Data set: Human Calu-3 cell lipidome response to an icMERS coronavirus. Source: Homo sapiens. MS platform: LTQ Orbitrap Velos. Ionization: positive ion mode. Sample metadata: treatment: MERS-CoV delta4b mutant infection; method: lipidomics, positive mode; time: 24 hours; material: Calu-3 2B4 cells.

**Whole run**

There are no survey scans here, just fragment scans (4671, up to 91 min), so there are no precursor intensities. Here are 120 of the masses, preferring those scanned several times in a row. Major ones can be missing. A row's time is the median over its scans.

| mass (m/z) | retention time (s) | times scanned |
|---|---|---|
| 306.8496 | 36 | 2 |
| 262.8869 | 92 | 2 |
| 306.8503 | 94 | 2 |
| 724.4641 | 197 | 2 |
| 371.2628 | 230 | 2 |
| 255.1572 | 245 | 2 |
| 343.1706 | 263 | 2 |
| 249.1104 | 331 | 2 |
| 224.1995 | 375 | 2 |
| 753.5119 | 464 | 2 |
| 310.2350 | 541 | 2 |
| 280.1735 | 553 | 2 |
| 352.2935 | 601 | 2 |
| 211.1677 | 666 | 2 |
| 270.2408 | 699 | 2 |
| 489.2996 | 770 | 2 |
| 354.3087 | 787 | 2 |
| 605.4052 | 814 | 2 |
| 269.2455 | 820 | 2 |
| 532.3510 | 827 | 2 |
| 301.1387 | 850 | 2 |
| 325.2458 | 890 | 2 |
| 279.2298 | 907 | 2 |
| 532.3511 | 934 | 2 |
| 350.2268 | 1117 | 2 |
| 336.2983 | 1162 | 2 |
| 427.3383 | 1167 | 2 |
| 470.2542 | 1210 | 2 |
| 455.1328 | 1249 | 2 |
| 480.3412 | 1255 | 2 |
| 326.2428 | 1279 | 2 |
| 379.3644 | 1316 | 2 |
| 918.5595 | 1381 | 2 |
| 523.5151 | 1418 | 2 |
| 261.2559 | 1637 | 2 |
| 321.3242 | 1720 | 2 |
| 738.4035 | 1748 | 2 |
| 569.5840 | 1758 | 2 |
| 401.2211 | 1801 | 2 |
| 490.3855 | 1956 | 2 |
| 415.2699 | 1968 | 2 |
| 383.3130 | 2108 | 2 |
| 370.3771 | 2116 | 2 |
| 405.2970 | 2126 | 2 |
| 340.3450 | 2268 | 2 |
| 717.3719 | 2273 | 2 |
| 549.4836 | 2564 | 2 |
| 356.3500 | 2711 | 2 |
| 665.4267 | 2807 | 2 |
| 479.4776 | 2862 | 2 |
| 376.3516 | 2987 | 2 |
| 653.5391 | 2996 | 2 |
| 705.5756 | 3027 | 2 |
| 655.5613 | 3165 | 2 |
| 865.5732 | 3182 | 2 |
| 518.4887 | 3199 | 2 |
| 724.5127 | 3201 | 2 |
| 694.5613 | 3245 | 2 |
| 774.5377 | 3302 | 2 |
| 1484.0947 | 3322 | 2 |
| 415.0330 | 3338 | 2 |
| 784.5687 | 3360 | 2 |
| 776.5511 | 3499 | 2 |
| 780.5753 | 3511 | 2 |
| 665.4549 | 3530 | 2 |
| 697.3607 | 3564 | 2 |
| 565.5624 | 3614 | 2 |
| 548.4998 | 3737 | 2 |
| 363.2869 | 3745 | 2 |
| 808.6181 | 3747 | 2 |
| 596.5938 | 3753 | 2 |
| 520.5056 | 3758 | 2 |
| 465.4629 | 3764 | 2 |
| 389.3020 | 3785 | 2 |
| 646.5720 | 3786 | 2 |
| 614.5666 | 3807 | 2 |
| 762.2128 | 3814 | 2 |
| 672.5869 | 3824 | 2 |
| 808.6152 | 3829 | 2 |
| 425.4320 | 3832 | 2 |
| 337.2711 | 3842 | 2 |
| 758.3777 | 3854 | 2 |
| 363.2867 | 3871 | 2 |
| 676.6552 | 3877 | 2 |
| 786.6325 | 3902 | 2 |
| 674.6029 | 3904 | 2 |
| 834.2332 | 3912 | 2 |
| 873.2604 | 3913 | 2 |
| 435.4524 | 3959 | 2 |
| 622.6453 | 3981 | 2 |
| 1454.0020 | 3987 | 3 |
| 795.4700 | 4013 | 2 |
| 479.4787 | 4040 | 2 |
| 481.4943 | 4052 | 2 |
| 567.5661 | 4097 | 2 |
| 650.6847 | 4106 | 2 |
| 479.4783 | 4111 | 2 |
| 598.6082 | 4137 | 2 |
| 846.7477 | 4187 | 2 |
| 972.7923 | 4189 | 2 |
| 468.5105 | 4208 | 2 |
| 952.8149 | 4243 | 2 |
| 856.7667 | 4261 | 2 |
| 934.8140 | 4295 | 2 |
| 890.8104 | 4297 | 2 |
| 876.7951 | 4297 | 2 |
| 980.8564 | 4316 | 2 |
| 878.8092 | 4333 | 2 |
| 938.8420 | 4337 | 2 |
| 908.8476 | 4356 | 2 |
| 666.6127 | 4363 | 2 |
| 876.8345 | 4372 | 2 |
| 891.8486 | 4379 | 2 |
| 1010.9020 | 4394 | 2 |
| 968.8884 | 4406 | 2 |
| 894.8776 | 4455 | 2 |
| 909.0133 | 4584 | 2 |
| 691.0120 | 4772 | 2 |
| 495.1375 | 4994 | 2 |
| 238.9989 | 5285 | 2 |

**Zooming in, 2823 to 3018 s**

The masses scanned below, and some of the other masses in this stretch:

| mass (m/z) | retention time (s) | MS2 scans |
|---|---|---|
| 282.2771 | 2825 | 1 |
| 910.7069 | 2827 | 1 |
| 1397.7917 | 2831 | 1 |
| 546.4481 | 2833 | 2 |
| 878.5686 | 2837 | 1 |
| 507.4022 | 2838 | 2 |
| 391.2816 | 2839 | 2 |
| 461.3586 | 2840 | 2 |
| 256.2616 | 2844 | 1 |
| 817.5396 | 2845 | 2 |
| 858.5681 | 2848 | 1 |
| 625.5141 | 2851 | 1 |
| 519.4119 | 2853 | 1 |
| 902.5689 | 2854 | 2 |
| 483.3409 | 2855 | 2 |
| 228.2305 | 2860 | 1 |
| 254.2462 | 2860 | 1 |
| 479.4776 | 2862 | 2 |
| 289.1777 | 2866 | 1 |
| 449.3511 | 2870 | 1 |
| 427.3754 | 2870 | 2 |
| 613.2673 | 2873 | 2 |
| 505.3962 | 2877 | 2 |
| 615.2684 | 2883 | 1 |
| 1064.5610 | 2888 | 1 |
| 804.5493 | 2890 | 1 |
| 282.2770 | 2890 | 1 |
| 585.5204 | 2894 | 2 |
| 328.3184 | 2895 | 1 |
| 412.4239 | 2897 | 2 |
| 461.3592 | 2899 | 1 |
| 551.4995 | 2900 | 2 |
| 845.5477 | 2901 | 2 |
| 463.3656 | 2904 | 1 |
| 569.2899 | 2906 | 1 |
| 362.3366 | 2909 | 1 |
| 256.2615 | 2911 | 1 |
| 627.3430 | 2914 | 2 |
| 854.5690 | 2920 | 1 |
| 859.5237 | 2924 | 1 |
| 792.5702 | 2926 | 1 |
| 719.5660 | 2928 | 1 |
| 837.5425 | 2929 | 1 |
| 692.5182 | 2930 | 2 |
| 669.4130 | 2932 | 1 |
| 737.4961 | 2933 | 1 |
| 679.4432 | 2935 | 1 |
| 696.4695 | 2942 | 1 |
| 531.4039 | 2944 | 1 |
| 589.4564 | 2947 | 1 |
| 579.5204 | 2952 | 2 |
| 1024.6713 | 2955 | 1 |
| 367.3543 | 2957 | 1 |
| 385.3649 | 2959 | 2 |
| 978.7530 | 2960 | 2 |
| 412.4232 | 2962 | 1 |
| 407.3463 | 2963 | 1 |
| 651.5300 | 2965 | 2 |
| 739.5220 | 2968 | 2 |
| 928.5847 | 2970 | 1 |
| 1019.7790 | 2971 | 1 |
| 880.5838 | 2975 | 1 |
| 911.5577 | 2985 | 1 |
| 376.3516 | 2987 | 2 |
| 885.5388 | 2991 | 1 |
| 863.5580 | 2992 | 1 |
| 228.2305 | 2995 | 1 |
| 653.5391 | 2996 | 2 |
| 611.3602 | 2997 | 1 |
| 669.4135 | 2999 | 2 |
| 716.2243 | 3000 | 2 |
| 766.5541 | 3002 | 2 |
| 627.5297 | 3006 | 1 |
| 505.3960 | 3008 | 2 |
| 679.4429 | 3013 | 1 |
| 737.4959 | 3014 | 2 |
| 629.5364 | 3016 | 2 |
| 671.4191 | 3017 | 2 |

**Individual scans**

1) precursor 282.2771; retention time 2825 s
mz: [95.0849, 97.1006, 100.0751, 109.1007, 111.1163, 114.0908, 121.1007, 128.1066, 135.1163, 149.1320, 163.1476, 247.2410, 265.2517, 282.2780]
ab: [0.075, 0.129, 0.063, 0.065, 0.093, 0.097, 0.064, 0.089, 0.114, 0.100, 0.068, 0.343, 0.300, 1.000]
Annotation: A weak lead: FA 18:1 amide, C18H35NO, [M+H]+. Estimated probability 0.61.
Fragment ions: 95.0849: C7H11+; 97.1006: C7H13+; 100.0751: C5H10NO+; 109.1007: C8H13+; 111.1163: C8H15+; 114.0908: C6H12NO+; 121.1007: C9H13+; 128.1066: C7H14NO+; 135.1163: C10H15+; 149.1320: C11H17+; 247.2410: C18H31+ loss of H2O + NH3; 265.2517: C18H33O+ loss of NH3; 282.2780: precursor

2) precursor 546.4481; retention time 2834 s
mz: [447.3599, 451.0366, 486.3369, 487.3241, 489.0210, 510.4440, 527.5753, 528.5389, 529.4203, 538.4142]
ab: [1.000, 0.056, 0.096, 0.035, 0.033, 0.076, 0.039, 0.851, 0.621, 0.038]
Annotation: The ion is C34H60NO4+. A better scan would help confirm this.

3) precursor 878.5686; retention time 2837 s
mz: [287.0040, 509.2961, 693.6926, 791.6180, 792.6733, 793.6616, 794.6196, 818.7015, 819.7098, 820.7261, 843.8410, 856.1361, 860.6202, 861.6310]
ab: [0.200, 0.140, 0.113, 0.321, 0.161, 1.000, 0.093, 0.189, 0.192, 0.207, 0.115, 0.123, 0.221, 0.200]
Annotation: Tentative composition C45H85NO13P+. Much of the strong signal is not assigned to this ion.

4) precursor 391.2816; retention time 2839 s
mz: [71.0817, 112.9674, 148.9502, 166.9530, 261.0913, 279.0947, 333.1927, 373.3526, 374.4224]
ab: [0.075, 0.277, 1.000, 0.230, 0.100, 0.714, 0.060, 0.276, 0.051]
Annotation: Tentative composition C24H39O4+. A better scan would help confirm this. Much of the strong signal is not assigned to this ion.

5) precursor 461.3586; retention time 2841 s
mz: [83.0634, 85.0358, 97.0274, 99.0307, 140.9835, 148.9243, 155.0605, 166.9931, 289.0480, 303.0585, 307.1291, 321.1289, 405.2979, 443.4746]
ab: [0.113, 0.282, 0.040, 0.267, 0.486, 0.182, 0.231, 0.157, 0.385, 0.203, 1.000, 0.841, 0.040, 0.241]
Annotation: The ion is C29H49O4+. A better scan would help confirm this. Much of the strong signal is not assigned to this ion.

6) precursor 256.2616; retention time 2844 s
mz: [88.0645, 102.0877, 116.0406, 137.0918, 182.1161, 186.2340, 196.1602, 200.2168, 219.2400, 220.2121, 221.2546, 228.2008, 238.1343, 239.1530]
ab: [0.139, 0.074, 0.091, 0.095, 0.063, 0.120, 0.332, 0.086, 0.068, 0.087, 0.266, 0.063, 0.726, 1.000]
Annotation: Tentative composition C16H34NO+. Much of the strong signal is not assigned to this ion.

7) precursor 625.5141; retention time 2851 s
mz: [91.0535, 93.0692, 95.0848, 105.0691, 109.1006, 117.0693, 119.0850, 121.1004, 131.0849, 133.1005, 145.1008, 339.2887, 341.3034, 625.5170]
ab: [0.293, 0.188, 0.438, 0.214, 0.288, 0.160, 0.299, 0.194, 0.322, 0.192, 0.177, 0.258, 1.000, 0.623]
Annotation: Tentative composition C41H69O4+.
Fragment ions: 91.0535: C7H7+; 93.0692: C7H9+; 95.0848: C7H11+; 105.0691: C8H9+; 109.1006: C8H13+; 117.0693: C9H9+; 119.0850: C9H11+; 121.1004: C9H13+; 131.0849: C10H11+; 133.1005: C10H13+; 145.1008: C11H13+; 339.2887: C21H39O3+; 341.3034: C21H41O3+; 625.5170: precursor

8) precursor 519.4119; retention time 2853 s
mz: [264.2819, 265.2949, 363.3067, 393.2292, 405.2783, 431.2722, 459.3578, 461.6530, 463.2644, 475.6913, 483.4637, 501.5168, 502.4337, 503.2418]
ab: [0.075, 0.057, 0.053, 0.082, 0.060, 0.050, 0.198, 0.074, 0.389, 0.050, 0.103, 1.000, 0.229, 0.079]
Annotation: Tentative composition C31H55N2O4+. A better scan would help confirm this.

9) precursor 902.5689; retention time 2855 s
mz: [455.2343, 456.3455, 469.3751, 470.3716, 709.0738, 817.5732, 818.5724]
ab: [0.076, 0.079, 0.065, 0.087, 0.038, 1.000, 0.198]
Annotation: Tentative composition C47H85NO13P+. A better scan would help confirm this.

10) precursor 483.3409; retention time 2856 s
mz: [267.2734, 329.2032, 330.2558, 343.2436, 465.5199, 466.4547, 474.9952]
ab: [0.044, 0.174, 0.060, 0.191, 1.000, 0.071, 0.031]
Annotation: The ion is C29H48NaO4+. A better scan would help confirm this.

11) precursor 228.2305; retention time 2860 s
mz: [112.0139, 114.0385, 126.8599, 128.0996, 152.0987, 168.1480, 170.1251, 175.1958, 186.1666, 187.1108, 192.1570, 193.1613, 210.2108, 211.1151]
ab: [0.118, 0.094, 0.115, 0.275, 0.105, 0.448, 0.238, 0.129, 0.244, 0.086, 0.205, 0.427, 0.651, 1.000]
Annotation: Tentative composition C14H30NO+. This spectrum alone may not be enough to confirm it. Much of the strong signal is not assigned to this ion.

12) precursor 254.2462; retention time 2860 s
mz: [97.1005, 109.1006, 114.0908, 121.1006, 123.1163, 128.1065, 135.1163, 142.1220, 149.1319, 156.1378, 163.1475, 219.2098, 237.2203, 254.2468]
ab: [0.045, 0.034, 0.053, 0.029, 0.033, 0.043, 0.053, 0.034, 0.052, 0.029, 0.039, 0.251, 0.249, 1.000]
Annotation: A weak lead: FA 16:1 amide, C16H31NO, [M+H]+. Estimated probability 0.54.
Fragment ions: 97.1005: C7H13+; 109.1006: C8H13+; 114.0908: C6H12NO+; 121.1006: C9H13+; 123.1163: C9H15+; 128.1065: C7H14NO+; 135.1163: C10H15+; 142.1220: C8H16NO+; 156.1378: C9H18NO+ loss of C7H14; 219.2098: C16H27+ loss of H2O + NH3; 237.2203: C16H29O+ loss of NH3; 254.2468: precursor

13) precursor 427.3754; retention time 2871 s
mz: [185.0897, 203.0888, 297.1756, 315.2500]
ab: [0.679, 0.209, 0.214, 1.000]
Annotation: The ion is C26H51O4+. A better scan would help confirm this. Much of the strong signal is not assigned to this ion.

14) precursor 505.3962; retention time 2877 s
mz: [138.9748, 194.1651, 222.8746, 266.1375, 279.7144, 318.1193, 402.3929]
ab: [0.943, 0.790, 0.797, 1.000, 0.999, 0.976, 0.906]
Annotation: Tentative composition C30H53N2O4+. A better scan would help confirm this.

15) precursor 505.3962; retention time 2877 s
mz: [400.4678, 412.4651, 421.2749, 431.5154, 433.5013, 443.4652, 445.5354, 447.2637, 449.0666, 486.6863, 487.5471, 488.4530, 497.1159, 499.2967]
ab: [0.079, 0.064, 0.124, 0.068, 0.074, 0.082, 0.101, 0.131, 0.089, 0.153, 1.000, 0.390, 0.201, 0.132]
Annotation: Tentative composition C30H53N2O4+. A better scan would help confirm this.

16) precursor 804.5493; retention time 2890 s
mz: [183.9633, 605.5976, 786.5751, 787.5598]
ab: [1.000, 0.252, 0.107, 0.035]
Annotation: A weak lead: PC 38:7, C46H78NO8P, [M+H]+. A better scan would help confirm this. Estimated probability 0.65.
Fragment ions: 183.9633: C2H3NO7P+; 605.5976: C44H77+

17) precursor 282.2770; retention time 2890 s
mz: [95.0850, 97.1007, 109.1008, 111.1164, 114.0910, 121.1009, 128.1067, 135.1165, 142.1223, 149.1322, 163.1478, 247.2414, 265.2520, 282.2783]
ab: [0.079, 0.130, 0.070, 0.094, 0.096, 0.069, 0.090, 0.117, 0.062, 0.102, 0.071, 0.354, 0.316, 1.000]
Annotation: A weak lead: FA 18:1 amide, C18H35NO, [M+H]+. Estimated probability 0.61.
Fragment ions: 95.0850: C7H11+; 97.1007: C7H13+; 109.1008: C8H13+; 111.1164: C8H15+; 114.0910: C6H12NO+; 121.1009: C9H13+; 128.1067: C7H14NO+; 135.1165: C10H15+; 142.1223: C8H16NO+; 149.1322: C11H17+; 247.2414: C18H31+ loss of H2O + NH3; 265.2520: C18H33O+ loss of NH3; 282.2783: precursor

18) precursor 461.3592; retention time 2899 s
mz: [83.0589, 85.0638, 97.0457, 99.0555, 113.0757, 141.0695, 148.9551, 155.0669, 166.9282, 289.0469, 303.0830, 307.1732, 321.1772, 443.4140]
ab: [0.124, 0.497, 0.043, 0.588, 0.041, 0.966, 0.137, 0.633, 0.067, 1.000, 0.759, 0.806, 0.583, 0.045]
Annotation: The ion is C29H49O4+. A better scan would help confirm this. Much of the strong signal is not assigned to this ion.

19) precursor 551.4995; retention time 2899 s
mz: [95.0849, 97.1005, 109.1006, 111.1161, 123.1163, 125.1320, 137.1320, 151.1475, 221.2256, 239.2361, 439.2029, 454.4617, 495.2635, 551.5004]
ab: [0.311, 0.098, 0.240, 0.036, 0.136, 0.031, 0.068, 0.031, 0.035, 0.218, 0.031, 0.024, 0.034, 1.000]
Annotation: The ion is C35H67O4+. Estimated probability 1.00. Likely class: Glycerolipids.
Fragment ions: 95.0849: C7H11+; 97.1005: C7H13+; 109.1006: C8H13+; 111.1161: C8H15+; 123.1163: C9H15+; 125.1320: C9H17+; 137.1320: C10H17+; 151.1475: C11H19+; 221.2256: C16H29+; 239.2361: C16H31O+; 551.5004: precursor

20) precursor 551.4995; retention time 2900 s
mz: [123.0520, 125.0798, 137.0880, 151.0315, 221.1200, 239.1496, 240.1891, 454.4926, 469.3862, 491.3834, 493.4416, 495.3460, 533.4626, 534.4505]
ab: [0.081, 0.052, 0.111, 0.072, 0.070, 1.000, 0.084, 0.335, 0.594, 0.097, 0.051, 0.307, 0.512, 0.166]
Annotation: The ion is C35H67O4+. A better scan would help confirm this.

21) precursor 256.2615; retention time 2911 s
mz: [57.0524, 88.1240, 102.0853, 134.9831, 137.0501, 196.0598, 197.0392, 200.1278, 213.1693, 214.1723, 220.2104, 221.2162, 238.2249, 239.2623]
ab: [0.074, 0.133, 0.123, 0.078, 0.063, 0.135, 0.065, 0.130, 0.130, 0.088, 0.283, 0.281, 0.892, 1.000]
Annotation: Tentative composition C16H34NO+. Much of the strong signal is not assigned to this ion.

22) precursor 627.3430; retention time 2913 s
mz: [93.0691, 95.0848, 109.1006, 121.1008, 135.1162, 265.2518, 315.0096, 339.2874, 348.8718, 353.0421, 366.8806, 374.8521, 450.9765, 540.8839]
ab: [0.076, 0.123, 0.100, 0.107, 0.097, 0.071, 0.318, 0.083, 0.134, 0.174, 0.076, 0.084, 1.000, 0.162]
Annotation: Small ions: 135.1162 C10H15+, 121.1008 C9H13+, 109.1006 C8H13+, 95.0848 C7H11+, 93.0691 C7H9+.

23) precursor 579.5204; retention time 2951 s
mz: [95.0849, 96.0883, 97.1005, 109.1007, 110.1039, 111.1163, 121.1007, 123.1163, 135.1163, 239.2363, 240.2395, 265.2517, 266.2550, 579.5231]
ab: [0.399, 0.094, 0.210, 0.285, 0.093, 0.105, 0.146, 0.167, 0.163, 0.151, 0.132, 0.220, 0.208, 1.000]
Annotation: Tentative formulas, best first: C39H67N2O+, score 0.14. Small ions: 135.1163 C10H15+, 123.1163 C9H15+, 121.1007 C9H13+, 111.1163 C8H15+, 109.1007 C8H13+, 97.1005 C7H13+, 95.0849 C7H11+.

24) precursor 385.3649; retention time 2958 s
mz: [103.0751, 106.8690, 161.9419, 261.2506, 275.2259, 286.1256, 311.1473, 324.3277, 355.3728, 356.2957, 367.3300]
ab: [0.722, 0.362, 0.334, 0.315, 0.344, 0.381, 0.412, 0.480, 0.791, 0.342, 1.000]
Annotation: Tentative composition C24H49O3+. Another ion of the same compound would help confirm this.

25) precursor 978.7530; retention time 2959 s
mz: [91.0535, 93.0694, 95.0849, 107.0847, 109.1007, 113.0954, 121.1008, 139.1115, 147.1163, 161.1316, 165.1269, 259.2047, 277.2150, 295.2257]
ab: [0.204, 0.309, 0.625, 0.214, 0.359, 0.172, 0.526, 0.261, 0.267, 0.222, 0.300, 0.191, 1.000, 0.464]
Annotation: Ion C57H104NO11+, likely [M+NH4]+ of C57H100O11; structure open. Estimated probability 0.76. Likely class: Glycerolipids.
Fragment ions: 91.0535: C7H7+; 93.0694: C7H9+; 95.0849: C7H11+; 107.0847: C8H11+; 109.1007: C8H13+; 113.0954: C7H13O+; 121.1008: C9H13+; 139.1115: C9H15O+; 147.1163: C11H15+; 161.1316: C12H17+; 165.1269: C11H17O+; 259.2047: C18H27O+; 277.2150: C18H29O2+; 295.2257: C18H31O3+

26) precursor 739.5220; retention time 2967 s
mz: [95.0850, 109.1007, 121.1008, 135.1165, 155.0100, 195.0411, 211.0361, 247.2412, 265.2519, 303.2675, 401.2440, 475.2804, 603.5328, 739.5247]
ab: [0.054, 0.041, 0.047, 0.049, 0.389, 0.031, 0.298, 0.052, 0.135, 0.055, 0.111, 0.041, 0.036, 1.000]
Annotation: Tentative formulas, best first: C42H76O8P+, score 0.73. If right, neutral C42H75O8P, [M+H]+. Assuming C42H76O8P+: assigned product ions: 603.5328 C39H71O4+, 475.2804 C24H44O7P+, 401.2440 C21H38O5P+, 303.2675 C21H35O+, 265.2519 C18H33O+, 247.2412 C18H31+, 211.0361 C6H12O6P+, 195.0411 C6H12O5P+, 155.0100 C3H8O5P+, 135.1165 C10H15+, 121.1008 C9H13+, 109.1007 C8H13+, 95.0850 C7H11+.

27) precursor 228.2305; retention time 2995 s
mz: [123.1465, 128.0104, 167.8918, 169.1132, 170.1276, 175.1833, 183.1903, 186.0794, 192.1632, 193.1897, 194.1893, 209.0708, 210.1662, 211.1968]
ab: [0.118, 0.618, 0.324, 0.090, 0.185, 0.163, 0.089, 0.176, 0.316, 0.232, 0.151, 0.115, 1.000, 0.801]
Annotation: Tentative composition C14H30NO+. Much of the strong signal is not assigned to this ion.

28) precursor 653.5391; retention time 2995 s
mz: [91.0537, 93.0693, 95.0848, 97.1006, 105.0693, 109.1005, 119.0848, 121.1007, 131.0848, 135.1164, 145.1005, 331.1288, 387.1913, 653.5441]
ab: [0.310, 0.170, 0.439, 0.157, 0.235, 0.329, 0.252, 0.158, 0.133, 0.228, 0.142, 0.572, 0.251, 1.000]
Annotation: Small ions: 145.1005 C11H13+, 135.1164 C10H15+, 131.0848 C10H11+, 121.1007 C9H13+, 119.0848 C9H11+, 109.1005 C8H13+, 105.0693 C8H9+, 97.1006 C7H13+, 95.0848 C7H11+, 93.0693 C7H9+, 91.0537 C7H7+. Possible markers: 91.0537 (benzyl or tropylium).

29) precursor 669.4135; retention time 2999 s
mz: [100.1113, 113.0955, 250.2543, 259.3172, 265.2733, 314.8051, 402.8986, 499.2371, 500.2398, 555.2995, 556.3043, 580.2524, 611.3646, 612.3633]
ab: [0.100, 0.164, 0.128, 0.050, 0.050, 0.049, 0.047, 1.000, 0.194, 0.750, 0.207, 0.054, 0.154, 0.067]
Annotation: Small ions: 113.0955 C7H13O+, 100.1113 C6H14N+.

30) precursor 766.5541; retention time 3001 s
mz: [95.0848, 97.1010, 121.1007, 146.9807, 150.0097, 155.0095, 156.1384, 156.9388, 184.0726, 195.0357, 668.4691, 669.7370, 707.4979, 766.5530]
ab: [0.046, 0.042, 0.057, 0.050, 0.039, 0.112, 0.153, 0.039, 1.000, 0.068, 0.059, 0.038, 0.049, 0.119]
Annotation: A weak lead: PE 35:0;O2, C40H80NO10P, [M+H]+. Estimated probability 0.61.
Fragment ions: 95.0848: C7H11+; 97.1010: C7H13+; 121.1007: C9H13+; 155.0095: C3H8O5P+; 156.1384: C9H18NO+; 184.0726: C5H15NO4P+; 766.5530: precursor

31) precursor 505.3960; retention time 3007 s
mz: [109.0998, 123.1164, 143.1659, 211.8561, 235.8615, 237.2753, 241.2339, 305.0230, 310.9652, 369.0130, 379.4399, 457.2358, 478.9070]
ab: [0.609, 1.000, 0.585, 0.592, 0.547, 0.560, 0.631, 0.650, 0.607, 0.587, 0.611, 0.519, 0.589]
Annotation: Tentative composition C30H53N2O4+.

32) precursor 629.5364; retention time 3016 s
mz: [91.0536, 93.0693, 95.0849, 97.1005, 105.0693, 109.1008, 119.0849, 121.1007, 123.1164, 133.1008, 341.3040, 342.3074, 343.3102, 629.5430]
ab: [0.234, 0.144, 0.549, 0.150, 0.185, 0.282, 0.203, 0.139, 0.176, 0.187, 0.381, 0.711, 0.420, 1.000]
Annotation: Tentative composition C41H71O4+. The selected precursor is its M+2 isotope peak. Estimated probability 0.51.

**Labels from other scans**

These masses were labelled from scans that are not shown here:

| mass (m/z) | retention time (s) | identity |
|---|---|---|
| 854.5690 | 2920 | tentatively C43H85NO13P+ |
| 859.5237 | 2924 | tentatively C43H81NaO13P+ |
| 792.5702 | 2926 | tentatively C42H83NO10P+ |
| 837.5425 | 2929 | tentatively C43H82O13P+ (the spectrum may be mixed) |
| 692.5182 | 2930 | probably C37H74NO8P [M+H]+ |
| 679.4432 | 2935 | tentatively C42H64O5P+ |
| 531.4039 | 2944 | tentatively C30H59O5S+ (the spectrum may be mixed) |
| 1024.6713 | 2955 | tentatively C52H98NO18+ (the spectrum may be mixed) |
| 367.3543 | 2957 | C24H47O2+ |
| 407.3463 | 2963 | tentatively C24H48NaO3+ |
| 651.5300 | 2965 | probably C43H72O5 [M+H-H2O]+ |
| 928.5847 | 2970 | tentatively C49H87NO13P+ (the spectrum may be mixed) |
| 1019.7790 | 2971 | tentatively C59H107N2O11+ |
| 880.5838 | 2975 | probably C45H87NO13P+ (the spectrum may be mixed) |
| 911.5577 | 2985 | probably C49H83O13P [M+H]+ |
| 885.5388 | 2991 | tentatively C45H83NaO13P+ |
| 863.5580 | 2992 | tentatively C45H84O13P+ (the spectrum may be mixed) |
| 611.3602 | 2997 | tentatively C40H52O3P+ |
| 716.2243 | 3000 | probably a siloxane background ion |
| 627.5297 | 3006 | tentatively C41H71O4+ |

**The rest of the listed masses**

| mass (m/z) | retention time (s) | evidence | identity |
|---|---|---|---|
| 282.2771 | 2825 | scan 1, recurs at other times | tentatively FA 18:1 amide, C18H35NO [M+H]+, usually a lab contaminant (perhaps background, or a peak's tail) |
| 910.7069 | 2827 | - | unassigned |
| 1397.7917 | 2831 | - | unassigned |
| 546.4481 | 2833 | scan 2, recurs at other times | probably C34H60NO4+ (perhaps background, or a peak's tail) |
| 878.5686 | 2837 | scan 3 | tentatively C45H85NO13P+ (the spectrum may be mixed) |
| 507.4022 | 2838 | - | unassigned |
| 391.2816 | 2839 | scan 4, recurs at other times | tentatively C24H39O4+ (the spectrum may be mixed) (perhaps background, or a peak's tail) |
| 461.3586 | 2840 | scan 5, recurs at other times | probably C29H49O4+ (the spectrum may be mixed) (perhaps background, or a peak's tail) |
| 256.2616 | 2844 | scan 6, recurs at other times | tentatively C16H34NO+ (the spectrum may be mixed) (perhaps background, or a peak's tail) |
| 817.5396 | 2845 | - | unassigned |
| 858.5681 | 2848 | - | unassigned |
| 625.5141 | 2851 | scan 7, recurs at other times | tentatively C41H69O4+ (perhaps background, or a peak's tail) |
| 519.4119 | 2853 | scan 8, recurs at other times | tentatively C31H55N2O4+ (perhaps background, or a peak's tail) |
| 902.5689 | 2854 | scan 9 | tentatively C47H85NO13P+ |
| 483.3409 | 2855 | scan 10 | probably C29H48NaO4+ |
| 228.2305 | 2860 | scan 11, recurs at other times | tentatively C14H30NO+ (the spectrum may be mixed) (perhaps background, or a peak's tail) |
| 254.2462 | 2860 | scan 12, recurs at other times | tentatively FA 16:1 amide, C16H31NO [M+H]+ (perhaps background, or a peak's tail) |
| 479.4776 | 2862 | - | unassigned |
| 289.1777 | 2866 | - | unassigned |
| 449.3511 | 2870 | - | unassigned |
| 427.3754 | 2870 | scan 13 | probably C26H51O4+ (the spectrum may be mixed) |
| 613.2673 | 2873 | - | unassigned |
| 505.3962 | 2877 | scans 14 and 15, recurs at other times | tentatively C30H53N2O4+ (perhaps background, or a peak's tail) |
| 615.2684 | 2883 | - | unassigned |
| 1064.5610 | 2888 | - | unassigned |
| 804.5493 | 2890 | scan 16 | tentatively PC 38:7, C46H78NO8P [M+H]+ |
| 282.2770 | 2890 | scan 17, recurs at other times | tentatively FA 18:1 amide, C18H35NO [M+H]+, usually a lab contaminant (perhaps background, or a peak's tail) |
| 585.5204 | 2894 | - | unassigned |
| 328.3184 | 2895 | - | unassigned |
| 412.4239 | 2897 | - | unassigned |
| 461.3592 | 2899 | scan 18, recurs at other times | probably C29H49O4+ (the spectrum may be mixed) (perhaps background, or a peak's tail) |
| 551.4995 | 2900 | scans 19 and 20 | C35H67O4+ |
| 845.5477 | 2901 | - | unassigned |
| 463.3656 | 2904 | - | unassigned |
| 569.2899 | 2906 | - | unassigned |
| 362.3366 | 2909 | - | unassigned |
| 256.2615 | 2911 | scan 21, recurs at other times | tentatively C16H34NO+ (the spectrum may be mixed) (perhaps background, or a peak's tail) |
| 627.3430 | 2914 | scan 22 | unassigned |
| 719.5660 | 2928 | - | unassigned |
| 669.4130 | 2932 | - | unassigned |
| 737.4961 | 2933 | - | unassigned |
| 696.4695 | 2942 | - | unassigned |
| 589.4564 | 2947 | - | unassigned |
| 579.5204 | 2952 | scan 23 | unassigned |
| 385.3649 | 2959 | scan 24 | tentatively C24H49O3+ |
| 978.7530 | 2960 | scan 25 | probably C57H100O11 [M+NH4]+ |
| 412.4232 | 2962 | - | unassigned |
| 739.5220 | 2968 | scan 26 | unassigned |
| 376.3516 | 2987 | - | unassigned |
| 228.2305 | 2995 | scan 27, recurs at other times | tentatively C14H30NO+ (the spectrum may be mixed) (perhaps background, or a peak's tail) |
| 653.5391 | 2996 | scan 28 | unassigned |
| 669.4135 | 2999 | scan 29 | unassigned |
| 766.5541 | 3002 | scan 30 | tentatively PE 35:0;O2, C40H80NO10P [M+H]+ |
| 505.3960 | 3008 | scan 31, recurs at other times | tentatively C30H53N2O4+ (perhaps background, or a peak's tail) |
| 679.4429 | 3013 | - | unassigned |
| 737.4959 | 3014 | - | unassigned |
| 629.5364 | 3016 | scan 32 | perhaps an isotope peak of C41H71O4+ |
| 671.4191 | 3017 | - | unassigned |